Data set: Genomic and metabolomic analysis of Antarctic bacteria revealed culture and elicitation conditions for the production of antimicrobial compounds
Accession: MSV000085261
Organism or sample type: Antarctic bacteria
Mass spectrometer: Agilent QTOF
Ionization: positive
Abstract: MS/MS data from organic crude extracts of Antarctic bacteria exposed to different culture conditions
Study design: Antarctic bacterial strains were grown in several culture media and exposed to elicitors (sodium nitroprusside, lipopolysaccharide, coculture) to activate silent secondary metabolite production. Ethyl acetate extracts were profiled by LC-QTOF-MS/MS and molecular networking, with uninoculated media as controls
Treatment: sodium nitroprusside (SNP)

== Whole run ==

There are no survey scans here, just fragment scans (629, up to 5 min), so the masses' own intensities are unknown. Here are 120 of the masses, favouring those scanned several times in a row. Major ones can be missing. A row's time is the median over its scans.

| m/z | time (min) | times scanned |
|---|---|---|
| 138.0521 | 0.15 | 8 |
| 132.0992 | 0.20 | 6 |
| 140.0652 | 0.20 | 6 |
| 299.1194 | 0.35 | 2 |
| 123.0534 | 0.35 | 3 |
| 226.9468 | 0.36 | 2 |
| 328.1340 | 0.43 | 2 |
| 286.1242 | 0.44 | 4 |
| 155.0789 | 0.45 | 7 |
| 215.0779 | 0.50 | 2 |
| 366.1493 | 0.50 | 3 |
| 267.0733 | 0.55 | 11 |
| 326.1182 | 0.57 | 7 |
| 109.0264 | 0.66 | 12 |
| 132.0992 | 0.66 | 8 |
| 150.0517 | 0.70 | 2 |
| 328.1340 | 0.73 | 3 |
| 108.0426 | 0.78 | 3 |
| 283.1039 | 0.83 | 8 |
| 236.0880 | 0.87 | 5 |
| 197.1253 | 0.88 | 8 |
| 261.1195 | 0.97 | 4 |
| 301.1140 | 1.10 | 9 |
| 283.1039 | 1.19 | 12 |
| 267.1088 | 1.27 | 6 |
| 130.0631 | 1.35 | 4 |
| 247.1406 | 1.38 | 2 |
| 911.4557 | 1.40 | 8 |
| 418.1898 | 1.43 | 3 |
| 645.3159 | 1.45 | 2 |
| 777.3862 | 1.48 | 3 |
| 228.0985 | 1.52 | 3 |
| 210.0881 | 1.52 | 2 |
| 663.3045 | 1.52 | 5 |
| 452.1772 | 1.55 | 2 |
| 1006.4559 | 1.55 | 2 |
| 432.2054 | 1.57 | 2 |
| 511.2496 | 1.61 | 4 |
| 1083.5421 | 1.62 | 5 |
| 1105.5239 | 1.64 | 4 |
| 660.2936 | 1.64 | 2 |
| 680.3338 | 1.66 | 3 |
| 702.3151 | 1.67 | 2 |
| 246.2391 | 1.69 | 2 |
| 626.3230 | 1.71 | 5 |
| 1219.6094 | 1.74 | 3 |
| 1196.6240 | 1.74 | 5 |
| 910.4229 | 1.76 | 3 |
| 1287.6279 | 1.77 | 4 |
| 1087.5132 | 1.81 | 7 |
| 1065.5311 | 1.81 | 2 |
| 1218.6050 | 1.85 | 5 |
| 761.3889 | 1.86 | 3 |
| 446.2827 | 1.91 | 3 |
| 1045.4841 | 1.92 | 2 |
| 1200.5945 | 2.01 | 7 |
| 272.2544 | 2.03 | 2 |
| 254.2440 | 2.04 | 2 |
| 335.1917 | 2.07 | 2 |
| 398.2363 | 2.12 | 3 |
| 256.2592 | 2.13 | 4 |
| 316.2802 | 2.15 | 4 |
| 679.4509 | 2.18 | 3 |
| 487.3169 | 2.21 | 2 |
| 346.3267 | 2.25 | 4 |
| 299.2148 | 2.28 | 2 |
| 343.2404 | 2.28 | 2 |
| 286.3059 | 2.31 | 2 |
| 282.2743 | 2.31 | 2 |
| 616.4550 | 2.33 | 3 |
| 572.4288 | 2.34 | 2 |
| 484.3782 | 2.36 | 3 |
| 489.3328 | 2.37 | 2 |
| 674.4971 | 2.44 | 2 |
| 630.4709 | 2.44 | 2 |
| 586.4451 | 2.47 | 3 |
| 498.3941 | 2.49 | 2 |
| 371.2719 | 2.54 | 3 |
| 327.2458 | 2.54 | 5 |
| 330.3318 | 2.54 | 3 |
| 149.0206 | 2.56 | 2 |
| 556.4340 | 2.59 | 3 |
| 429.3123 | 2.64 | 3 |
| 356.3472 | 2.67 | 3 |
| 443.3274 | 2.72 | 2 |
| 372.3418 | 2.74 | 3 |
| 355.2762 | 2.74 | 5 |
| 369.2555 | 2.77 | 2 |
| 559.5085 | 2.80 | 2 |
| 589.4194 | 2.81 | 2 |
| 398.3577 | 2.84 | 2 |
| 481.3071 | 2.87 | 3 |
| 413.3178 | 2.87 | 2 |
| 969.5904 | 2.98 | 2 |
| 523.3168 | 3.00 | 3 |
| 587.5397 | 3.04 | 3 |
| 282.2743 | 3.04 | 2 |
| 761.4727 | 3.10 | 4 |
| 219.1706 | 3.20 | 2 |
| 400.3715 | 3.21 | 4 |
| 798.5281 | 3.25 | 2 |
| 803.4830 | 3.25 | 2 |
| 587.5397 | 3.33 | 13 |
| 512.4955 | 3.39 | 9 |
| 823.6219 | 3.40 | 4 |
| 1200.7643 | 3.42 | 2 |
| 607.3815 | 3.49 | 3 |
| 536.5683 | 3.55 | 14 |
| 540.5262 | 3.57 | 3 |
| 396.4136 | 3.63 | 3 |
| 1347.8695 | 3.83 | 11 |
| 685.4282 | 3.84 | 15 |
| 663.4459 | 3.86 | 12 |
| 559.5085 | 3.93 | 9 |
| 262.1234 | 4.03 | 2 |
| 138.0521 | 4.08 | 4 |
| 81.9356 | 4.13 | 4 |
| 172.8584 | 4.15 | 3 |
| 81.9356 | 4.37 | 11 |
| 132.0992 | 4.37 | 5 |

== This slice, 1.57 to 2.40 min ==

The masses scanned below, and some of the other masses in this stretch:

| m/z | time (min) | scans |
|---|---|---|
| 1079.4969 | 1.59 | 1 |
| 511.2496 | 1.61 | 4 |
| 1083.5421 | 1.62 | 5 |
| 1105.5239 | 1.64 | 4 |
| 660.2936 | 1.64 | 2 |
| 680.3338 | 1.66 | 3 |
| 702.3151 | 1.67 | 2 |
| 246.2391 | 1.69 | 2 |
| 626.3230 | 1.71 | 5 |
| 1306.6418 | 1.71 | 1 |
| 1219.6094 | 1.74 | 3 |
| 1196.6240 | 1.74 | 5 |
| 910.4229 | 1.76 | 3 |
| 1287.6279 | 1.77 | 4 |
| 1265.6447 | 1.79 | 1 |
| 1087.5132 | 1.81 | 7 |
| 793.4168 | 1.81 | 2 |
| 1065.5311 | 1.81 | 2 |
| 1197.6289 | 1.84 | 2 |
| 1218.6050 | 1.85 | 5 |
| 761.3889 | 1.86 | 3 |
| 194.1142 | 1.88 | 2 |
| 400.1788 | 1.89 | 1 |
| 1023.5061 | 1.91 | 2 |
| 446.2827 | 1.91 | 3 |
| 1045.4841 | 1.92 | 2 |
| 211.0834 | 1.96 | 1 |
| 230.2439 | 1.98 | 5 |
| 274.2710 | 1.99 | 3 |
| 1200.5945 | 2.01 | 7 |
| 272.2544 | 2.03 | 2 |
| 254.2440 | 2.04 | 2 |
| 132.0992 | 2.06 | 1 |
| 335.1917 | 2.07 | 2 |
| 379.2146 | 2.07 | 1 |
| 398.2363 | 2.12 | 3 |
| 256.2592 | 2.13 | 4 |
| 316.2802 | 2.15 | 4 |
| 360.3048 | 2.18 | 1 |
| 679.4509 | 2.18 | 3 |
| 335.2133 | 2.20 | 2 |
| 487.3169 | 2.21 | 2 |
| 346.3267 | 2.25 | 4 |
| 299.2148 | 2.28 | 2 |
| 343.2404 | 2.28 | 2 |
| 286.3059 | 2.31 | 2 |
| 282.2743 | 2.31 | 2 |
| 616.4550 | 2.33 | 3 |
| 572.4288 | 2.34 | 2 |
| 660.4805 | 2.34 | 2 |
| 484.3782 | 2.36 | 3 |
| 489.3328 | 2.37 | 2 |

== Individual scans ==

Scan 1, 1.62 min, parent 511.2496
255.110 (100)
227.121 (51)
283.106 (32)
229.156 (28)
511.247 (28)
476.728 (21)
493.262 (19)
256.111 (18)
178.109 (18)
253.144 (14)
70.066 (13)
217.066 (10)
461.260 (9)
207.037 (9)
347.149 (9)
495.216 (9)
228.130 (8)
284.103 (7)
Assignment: Likely formula C27H34N4O6 ([M+H]+, ion C27H35N4O6+). A better scan would help confirm this.
Peak assignments: 70.066: C4H8N+; 207.037: C4H7N4O6+; 217.066: C16H9O+; 283.106: C16H15N2O3+; 284.103: C15H14N3O3+

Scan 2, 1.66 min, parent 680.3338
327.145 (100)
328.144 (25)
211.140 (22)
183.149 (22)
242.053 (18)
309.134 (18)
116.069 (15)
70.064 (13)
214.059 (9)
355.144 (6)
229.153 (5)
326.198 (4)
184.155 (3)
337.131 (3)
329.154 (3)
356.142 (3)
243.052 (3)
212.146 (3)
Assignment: Best ion formula, uncertain: C34H46N7O8+.
Peak assignments: 70.064: C4H8N+; 116.069: C5H10NO2+; 183.149: C10H19N2O+; 211.140: C6H19N4O4+; 229.153: C11H21N2O3+

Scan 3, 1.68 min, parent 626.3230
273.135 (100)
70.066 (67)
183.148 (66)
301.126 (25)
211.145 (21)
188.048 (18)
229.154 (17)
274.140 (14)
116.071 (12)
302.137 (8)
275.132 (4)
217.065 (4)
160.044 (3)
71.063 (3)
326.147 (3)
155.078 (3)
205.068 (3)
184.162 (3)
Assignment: Best ion formula, uncertain: C31H44N7O7+.
Peak assignments: 70.066: C4H8N+; 116.071: C5H10NO2+; 183.148: C10H19N2O+; 211.145: C11H19N2O2+; 229.154: C11H21N2O3+

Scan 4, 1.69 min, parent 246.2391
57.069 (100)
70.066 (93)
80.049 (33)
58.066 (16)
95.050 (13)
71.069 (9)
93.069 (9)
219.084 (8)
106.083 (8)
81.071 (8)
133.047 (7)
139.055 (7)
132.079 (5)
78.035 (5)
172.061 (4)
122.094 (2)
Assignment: Best ion formula, uncertain: C14H32NO2+. A better scan would help confirm this.
Peak assignments: 57.069: C4H9+; 58.066: C3H8N+; 70.066: C4H8N+; 81.071: C6H9+; 93.069: C7H9+

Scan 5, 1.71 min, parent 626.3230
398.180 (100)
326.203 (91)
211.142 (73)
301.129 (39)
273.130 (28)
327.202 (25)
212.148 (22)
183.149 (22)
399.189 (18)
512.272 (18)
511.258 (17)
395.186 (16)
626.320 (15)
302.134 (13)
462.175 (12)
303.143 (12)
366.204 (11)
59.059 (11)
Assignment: Likely formula C31H43N7O7 ([M+H]+, ion C31H44N7O7+). A better scan would help confirm this.
Peak assignments: 59.059: C2H7N2+; 183.149: C10H19N2O+; 211.142: C11H19N2O2+; 326.203: C11H28N5O6+; 327.202: C15H27N4O4+; 395.186: C24H27O5+; 462.175: C19H24N7O7+

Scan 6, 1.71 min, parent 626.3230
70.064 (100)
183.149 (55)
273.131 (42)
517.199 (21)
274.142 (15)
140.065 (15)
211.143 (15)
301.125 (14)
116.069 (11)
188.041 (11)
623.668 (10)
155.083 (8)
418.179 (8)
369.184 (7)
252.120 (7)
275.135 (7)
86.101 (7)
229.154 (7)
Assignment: Likely formula C31H43N7O7 ([M+H]+, ion C31H44N7O7+). A better scan would help confirm this.
Peak assignments: 70.064: C4H8N+; 183.149: C10H19N2O+; 211.143: C11H19N2O2+; 229.154: C11H21N2O3+

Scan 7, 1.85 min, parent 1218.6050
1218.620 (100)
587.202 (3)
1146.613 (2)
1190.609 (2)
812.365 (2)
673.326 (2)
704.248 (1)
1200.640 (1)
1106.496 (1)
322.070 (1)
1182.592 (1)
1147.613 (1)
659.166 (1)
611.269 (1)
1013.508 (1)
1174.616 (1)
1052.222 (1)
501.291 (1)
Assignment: Precursor loses CO to 1190.609, 2 H2O to 1182.592, CO2 to 1174.616.

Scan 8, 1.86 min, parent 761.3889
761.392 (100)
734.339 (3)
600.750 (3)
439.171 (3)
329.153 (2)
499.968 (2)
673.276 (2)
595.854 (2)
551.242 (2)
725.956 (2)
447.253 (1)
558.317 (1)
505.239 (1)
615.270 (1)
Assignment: Best ion formula, uncertain: C37H54N8NaO8+. This ion alone may not settle the call.

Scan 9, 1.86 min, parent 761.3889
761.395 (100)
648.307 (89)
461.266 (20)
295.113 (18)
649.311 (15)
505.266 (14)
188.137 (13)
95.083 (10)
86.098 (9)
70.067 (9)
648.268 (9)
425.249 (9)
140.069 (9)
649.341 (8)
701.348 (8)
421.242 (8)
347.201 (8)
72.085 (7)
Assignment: Best ion formula, uncertain: C37H54N8NaO8+. This ion alone may not settle the call.
Peak assignments: 648.268: C30H39N7NaO8+; 761.395: C37H54N8NaO8+ precursor

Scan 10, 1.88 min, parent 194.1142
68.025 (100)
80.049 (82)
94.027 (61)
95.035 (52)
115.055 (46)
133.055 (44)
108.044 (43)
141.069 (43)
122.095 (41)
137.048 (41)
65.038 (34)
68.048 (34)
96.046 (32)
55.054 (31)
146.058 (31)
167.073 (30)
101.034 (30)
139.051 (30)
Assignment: Small ions: 55.054 C4H7+.

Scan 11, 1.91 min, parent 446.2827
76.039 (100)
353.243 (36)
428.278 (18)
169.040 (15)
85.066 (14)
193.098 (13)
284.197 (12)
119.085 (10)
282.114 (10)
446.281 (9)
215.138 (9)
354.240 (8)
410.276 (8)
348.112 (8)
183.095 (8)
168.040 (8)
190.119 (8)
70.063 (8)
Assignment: Small ions: 85.066 C5H9O+, 76.039 C2H6NO2+, 70.063 C4H8N+.

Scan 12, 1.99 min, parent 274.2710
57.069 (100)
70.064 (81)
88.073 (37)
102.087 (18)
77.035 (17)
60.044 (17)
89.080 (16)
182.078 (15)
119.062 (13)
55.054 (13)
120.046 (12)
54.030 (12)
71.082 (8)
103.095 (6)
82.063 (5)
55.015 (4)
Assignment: Ion formula C16H36NO2+; adduct and structure open. A better scan would help confirm this.
Peak assignments: 55.054: C4H7+; 57.069: C4H9+

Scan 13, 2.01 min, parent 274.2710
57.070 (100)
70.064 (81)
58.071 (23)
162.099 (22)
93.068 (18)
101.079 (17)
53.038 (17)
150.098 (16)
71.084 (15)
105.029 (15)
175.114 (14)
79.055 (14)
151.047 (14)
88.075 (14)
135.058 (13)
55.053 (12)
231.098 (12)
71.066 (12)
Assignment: Best ion formula, uncertain: C16H36NO2+.
Chance of each structure: Lauryldiethanolamine, CCCCCCCCCCCCN(CCO)CCO as [M+H]+ 38%; Palmitic acid, CCCCCCCCCCCCCCCC(=O)O as [M+NH4]+ 4%; none of these 58%
Peak assignments: 53.038: C4H5+; 55.053: C4H7+; 57.070: C4H9+; 70.064: C4H8N+; 79.055: C6H7+; 88.075: C4H10NO+

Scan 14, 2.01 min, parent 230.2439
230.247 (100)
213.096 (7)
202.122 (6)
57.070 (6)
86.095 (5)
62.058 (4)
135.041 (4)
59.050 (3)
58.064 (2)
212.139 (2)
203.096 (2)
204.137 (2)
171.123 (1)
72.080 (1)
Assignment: Small ions: 62.058 C2H8NO+.

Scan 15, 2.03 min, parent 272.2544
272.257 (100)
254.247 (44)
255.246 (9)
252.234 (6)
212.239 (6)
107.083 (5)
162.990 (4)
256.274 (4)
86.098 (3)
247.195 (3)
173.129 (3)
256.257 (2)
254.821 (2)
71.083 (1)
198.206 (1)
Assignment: Ion formula C16H34NO2+; adduct and structure open. A better scan would help confirm this.
Peak assignments: 86.098: C5H12N+; 212.239: C14H30N+; 254.247: C16H32NO+; 272.257: C16H34NO2+ precursor

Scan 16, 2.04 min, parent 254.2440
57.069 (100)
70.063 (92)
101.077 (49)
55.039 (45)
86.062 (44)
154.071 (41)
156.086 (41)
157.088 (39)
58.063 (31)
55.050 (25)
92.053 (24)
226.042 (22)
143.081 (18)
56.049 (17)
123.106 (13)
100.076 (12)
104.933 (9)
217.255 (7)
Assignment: Small ions: 70.063 C4H8N+. Possible markers: 70.063 (proline immonium).

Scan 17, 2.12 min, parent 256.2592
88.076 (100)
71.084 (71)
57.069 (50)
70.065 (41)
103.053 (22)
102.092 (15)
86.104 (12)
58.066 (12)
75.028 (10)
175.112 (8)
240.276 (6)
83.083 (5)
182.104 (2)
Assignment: Not annotated.

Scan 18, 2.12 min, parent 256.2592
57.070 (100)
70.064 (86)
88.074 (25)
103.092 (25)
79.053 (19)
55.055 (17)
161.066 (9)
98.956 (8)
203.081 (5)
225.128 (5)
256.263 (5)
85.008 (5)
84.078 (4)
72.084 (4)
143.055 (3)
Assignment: Small ions: 55.055 C4H7+.

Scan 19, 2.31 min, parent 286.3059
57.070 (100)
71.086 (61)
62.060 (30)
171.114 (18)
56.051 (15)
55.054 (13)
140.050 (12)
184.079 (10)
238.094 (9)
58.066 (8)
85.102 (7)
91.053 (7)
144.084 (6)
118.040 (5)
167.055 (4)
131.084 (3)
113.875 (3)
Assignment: Likely formula C18H39NO ([M+H]+, ion C18H40NO+).
Peak assignments: 55.054: C4H7+; 57.070: C4H9+; 58.066: C3H8N+; 62.060: C2H8NO+; 71.086: C5H11+; 85.102: C6H13+

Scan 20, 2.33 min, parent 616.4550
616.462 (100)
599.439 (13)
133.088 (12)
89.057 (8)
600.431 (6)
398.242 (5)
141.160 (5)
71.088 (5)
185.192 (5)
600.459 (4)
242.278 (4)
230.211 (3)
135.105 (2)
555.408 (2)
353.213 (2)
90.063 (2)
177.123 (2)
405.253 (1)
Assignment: Best ion formula, uncertain: C30H66NO11+. A better scan would help confirm this.

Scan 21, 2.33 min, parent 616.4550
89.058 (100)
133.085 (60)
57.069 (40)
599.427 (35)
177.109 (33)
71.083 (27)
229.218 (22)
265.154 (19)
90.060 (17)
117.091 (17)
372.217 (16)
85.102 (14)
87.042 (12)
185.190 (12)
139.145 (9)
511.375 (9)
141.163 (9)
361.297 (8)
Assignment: Likely formula C30H62O11 ([M+NH4]+, ion C30H66NO11+). Class: Organooxygen compounds.
Chance of each structure for C30H62O11 [M+NH4]+: CCCCCCCCCCOCCOCCOCCOCCOCCOCCOCCOCCOCCOCCO 46%; none of these 54%
Peak assignments: 57.069: C4H9+; 85.102: C6H13+; 87.042: C4H7O2+; 89.058: C4H9O2+; 117.091: C6H13O2+; 133.085: C6H13O3+; 141.163: C10H21+; 185.190: C12H25O+

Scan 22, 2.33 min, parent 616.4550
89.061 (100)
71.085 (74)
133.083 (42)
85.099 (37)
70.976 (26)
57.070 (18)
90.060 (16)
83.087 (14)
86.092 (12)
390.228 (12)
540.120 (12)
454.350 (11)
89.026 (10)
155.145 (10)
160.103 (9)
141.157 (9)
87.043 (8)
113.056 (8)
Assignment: Likely formula C30H62O11 ([M+NH4]+, ion C30H66NO11+). A better scan would help confirm this.
Chance of each structure for C30H62O11 [M+NH4]+: CCCCCCCCCCOCCOCCOCCOCCOCCOCCOCCOCCOCCOCCO 35%; CCCCCCOCCOCCOCCOCCOCCOCCOCCOCCOCCOCCOCCCC 3%; CCCCCCCCCCC(O)COCCOCCOCCOCCOCCOCCOCCOCCOCCO 3%; CCCCCCCCCCCCOOCCOCCOCCOCCOCCOCCOCCOCCOCCO 3%; CCCCCOCCOCCOCCOCCOCCOCCOCCOCCOCCOCCOCCCCC 3%; none of these 53%
Peak assignments: 57.070: C4H9+; 71.085: C5H11+; 87.043: C4H7O2+; 89.061: C4H9O2+

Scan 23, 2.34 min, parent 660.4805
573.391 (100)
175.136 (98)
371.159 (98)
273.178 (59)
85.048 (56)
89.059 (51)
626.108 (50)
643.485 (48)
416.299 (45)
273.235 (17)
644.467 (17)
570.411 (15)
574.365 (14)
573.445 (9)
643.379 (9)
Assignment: Best ion formula, uncertain: C32H70NO12+. A better scan would help confirm this.

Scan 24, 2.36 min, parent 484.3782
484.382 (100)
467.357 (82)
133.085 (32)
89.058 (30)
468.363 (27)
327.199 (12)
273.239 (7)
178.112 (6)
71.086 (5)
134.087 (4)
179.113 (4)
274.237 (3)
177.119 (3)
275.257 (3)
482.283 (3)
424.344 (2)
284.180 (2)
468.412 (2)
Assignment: Tentatively CCCCCCCCCCOCCOCCOCCOCCOCCOCCOCCO or a related isomer (C24H50O8, [M+NH4]+).
Peak assignments: 71.086: C5H11+; 89.058: C4H9O2+; 133.085: C6H13O3+; 327.199: C14H31O8+; 467.357: C24H51O8+; 484.382: C24H54NO8+ precursor

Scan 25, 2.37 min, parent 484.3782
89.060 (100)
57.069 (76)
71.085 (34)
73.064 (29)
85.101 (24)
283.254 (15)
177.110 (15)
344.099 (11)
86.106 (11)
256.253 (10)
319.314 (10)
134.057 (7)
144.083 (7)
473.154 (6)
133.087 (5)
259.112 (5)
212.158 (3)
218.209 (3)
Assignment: Tentatively CCCCCCCCCCOCCOCCOCCOCCOCCOCCOCCO or a related isomer (C24H50O8, [M+NH4]+). Class: Organooxygen compounds.
Peak assignments: 57.069: C4H9+; 71.085: C5H11+; 73.064: C4H9O+; 85.101: C6H13+; 89.060: C4H9O2+; 133.087: C6H13O3+; 177.110: C8H17O4+

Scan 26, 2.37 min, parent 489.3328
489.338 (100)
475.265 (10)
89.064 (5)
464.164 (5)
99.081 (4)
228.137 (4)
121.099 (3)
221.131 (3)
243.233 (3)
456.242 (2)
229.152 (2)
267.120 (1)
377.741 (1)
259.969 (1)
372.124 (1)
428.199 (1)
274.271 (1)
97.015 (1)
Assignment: Comes out with scan 24, and the two masses fit one molecule, C24H50O8, as [M+NH4]+ there and [M+Na]+ here. That would make the ion C24H50NaO8+.

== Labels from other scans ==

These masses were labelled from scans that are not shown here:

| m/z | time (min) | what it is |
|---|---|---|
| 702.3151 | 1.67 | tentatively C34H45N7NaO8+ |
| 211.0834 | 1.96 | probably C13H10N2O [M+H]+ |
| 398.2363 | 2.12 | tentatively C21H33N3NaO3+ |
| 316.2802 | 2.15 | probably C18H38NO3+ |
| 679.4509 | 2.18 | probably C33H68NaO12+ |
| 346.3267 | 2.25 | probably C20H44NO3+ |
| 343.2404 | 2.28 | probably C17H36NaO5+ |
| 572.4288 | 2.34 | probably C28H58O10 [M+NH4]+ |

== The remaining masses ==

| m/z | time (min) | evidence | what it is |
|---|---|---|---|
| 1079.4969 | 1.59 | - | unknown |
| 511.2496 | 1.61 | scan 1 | probably C27H34N4O6 [M+H]+ |
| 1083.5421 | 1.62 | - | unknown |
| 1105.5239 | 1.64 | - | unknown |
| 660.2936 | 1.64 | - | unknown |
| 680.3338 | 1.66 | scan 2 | tentatively C34H46N7O8+ |
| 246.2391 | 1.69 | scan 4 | tentatively C14H32NO2+ |
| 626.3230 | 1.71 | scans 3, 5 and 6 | probably C31H43N7O7 [M+H]+ |
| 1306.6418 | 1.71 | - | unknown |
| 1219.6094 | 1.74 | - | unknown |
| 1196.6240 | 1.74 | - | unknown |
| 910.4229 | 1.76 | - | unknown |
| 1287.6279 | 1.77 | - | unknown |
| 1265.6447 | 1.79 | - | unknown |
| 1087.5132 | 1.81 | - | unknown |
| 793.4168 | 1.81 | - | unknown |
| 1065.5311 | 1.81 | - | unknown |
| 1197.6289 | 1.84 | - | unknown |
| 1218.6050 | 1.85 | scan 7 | unknown |
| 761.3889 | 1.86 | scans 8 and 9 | tentatively C37H54N8NaO8+ |
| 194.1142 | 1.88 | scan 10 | unknown |
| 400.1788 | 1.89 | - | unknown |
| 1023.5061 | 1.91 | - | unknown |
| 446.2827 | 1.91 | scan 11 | unknown |
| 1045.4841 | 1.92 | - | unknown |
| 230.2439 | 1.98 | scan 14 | unknown |
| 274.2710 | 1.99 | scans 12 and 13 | probably C16H36NO2+ |
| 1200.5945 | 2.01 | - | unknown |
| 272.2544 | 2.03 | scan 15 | probably C16H34NO2+ |
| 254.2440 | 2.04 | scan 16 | unknown |
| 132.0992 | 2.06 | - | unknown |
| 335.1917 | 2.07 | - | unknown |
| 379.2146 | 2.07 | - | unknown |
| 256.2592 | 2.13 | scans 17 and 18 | unknown |
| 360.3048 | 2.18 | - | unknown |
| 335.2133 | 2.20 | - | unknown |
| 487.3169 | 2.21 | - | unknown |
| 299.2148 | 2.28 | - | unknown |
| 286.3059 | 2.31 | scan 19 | probably C18H39NO [M+H]+ |
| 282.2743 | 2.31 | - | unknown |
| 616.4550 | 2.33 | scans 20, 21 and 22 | probably C30H62O11 [M+NH4]+ |
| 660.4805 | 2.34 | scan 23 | tentatively C32H70NO12+ |
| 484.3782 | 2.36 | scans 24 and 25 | tentatively CCCCCCCCCCOCCOCCOCCOCCOCCOCCOCCO or an isomer, C24H50O8 [M+NH4]+, usually a lab contaminant |
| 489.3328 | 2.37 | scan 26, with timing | probably [M+Na]+ of the molecule that gives 484.3782 (tentatively CCCCCCCCCCOCCOCCOCCOCCOCCOCCOCCO or an isomer), usually a lab contaminant |

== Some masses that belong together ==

- At 2.36 min, 2 masses probably come from one molecule, tentatively CCCCCCCCCCOCCOCCOCCOCCOCCOCCOCCO or an isomer (C24H50O8), usually a lab contaminant: 484.3782 [M+NH4]+ and 489.3328 [M+Na]+.